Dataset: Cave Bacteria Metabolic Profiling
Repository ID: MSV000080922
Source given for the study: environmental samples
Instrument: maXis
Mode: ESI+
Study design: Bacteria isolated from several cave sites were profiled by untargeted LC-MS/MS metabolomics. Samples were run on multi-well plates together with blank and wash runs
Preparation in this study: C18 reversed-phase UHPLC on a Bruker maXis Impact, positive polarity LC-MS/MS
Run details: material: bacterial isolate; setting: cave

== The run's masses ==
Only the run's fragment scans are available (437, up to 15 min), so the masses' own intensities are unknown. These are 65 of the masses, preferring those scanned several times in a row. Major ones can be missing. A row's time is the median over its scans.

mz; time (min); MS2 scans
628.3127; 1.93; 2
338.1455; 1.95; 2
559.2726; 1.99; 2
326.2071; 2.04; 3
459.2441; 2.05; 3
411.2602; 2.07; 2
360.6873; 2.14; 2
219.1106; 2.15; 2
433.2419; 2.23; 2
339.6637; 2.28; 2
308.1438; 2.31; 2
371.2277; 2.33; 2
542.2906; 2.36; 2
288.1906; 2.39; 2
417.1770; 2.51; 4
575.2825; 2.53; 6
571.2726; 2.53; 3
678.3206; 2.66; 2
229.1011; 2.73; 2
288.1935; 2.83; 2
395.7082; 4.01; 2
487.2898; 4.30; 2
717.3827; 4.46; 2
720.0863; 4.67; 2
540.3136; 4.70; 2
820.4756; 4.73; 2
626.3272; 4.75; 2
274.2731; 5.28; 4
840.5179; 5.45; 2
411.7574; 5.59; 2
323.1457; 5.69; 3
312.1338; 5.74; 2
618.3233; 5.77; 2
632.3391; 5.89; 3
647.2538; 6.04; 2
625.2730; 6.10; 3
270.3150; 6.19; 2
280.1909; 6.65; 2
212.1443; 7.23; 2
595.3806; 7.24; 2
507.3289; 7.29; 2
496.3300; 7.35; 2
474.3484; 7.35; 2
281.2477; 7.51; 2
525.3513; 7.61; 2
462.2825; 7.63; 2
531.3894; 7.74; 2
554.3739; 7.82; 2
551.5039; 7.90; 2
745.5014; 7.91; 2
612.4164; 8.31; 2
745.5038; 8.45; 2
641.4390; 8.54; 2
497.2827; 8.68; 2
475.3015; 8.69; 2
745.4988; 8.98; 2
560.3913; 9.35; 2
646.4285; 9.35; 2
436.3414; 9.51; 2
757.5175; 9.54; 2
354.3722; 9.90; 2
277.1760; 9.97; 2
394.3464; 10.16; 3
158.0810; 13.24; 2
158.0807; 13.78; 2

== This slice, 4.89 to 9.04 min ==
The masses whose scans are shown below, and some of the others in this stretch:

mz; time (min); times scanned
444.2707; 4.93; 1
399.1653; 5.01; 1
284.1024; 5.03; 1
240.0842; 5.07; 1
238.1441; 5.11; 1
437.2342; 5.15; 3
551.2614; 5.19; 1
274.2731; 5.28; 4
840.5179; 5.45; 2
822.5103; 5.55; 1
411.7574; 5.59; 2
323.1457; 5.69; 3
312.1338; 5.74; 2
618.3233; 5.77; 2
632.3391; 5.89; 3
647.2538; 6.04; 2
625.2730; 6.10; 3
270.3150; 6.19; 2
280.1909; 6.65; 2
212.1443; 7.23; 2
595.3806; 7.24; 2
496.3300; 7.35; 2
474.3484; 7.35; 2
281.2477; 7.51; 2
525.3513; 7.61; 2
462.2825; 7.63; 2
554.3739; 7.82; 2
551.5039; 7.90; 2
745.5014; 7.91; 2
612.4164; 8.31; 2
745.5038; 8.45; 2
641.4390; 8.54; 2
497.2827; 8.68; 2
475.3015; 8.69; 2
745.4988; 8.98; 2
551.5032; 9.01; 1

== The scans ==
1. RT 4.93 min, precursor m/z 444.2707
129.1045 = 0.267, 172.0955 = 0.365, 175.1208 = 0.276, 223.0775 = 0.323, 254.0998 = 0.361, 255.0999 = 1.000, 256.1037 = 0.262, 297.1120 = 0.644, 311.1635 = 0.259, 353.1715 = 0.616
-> No annotation.

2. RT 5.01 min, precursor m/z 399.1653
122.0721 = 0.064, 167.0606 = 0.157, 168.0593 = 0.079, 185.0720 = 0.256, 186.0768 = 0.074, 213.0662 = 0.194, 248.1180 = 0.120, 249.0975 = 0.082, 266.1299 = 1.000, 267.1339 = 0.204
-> Ion C20H23N4O5+, likely [M+H]+ of C20H22N4O5; structure open. A better scan would help confirm this. Confidence 0.91.
Ranked candidates for C20H22N4O5 [M+H]+:
- 18% CC(C)C(NC(=O)c1cc2c(cn1)[nH]c1ccccc12)C(=O)NC(CO)C(=O)O (in silico)
- 82% not listed
Assigned peaks:
- 122.0721: C6H8N3+
- 167.0606: C11H7N2+
- 185.0720: C11H9N2O+
- 213.0662: C12H9N2O2+
- 248.1180: C16H14N3+
- 249.0975: C11H13N4O3+
- 266.1299: C16H16N3O+

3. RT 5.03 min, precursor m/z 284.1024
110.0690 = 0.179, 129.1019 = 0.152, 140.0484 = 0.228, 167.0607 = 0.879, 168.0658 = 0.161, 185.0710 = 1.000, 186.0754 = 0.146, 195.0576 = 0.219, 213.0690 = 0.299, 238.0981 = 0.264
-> Ion C15H14N3O3+, likely [M+H]+ of C15H13N3O3; structure open. Confidence 0.84.
Ranked candidates for C15H13N3O3 [M+H]+:
- 48% 2-(9H-pyrido[3,4-b]indole-3-carbonylamino)propanoic acid, CC(NC(=O)c1cc2c(cn1)[nH]c1ccccc12)C(=O)O
- 8% methyl 2-(9H-pyrido[3,4-b]indole-3-carbonylamino)acetate, COC(=O)CNC(=O)c1cc2c(cn1)[nH]c1ccccc12
- 44% not listed
Assigned peaks:
- 140.0484: C10H6N+
- 167.0607: C11H7N2+
- 185.0710: C11H9N2O+
- 195.0576: C12H7N2O+
- 238.0981: C14H12N3O+

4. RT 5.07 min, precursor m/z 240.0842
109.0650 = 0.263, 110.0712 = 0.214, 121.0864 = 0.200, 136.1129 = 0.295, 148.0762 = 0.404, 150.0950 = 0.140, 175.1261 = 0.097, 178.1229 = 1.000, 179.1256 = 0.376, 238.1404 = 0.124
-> No confident match or formula.

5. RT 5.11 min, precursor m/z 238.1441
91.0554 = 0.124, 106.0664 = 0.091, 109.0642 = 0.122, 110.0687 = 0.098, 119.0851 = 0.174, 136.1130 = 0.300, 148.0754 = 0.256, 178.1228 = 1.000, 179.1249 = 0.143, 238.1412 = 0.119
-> Ion C13H20NO3+, likely [M+H]+ of C13H19NO3; structure open. Confidence 0.80.
Assigned peaks:
- 91.0554: C7H7+
- 106.0664: C7H8N+
- 109.0642: C7H9O+
- 119.0851: C9H11+
- 136.1130: C9H14N+
- 148.0754: C9H10NO+
- 178.1228: C11H16NO+
- 238.1412: precursor

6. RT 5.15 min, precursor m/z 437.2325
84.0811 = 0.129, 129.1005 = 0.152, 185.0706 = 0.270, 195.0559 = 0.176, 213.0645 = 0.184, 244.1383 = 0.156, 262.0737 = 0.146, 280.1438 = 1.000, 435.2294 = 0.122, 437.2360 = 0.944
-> Small ions: 84.0811 C5H10N+.

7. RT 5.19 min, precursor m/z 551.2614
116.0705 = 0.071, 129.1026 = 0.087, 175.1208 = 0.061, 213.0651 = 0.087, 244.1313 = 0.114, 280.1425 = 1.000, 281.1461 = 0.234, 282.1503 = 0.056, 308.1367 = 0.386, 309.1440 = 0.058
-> Ion C28H35N6O6+, likely [M+H]+ of C28H34N6O6; structure open. Confidence 0.88.
Assigned peaks:
- 116.0705: C5H10NO2+
- 129.1026: C6H13N2O+
- 213.0651: C12H9N2O2+

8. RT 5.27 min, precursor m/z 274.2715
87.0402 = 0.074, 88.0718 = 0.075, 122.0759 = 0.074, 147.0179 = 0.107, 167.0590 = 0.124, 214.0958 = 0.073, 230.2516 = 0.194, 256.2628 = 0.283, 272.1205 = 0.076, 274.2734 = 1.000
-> Ion formula probably C16H36NO2+. A better scan would help confirm this.

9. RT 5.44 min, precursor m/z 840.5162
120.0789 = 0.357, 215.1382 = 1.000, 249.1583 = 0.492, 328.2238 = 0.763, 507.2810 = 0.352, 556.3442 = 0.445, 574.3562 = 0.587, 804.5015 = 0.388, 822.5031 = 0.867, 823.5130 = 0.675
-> Ion C44H70N7O9+, likely [M+H]+ of C44H69N7O9; structure open. A better scan would help confirm this. Confidence 0.78.
Assigned peaks:
- 215.1382: C10H19N2O3+
- 804.5015: C44H66N7O7+

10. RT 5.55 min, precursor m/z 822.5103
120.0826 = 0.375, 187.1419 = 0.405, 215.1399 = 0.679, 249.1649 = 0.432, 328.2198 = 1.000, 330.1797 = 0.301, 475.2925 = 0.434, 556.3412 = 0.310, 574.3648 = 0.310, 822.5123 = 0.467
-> Ion C44H68N7O8+, likely [M+H]+ of C44H67N7O8; structure open. Confidence 0.76.
Assigned peaks:
- 120.0826: C8H10N+
- 215.1399: C10H19N2O3+
- 822.5123: precursor

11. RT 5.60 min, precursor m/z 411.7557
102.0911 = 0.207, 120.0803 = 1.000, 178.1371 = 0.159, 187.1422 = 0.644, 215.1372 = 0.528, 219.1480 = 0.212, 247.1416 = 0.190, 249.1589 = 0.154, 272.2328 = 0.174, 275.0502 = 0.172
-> Unknown.

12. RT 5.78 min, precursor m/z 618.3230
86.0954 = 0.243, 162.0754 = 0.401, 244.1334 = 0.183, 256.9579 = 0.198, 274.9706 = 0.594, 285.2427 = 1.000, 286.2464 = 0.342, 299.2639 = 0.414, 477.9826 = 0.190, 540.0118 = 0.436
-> Small ions: 86.0954 C5H12N+.

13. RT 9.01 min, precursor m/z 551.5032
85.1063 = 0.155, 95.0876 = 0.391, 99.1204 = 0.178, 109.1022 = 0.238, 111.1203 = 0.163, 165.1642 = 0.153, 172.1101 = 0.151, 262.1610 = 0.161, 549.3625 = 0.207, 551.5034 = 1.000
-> Ion formula probably C35H67O4+. Much of the strong signal is not assigned to this ion.

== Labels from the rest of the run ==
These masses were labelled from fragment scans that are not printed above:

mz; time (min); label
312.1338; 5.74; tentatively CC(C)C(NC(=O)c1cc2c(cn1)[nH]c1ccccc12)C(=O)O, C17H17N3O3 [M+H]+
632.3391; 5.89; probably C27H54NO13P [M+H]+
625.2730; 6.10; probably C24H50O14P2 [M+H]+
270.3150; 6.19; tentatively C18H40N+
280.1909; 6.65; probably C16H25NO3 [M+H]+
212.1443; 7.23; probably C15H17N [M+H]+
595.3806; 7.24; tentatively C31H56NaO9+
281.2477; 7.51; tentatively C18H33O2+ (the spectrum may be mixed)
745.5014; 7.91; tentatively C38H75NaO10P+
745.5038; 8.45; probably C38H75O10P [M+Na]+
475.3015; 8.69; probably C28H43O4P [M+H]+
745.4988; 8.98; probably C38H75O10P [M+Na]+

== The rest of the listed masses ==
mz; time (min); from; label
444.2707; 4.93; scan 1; not assigned
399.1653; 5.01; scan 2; probably C20H22N4O5 [M+H]+
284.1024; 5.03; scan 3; probably C15H13N3O3 [M+H]+
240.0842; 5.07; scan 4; not assigned
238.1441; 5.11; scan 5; probably C13H19NO3 [M+H]+
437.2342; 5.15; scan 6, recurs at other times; not assigned (perhaps background, or a peak's tail)
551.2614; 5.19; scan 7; probably C28H34N6O6 [M+H]+
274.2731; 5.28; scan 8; tentatively C16H36NO2+
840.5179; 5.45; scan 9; probably C44H69N7O9 [M+H]+
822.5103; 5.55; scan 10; probably C44H67N7O8 [M+H]+
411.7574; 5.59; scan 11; not assigned
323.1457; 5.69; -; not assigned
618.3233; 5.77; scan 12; not assigned
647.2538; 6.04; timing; probably [M+Na]+ of the molecule that gives 625.2730 (C24H50O14P2)
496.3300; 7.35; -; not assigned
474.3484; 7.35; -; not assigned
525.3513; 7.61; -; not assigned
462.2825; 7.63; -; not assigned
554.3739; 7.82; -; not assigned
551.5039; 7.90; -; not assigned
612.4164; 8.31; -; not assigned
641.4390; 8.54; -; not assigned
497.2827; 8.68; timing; probably [M+Na]+ of the molecule that gives 475.3015 (C28H43O4P)
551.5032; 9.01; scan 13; tentatively C35H67O4+ (the spectrum may be mixed)

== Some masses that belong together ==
- At 6.10 min, 2 masses probably come from one molecule, C24H50O14P2: 625.2730 [M+H]+ and 647.2538 [M+Na]+.
- At 8.69 min, 2 masses probably come from one molecule, C28H43O4P: 475.3015 [M+H]+ and 497.2827 [M+Na]+.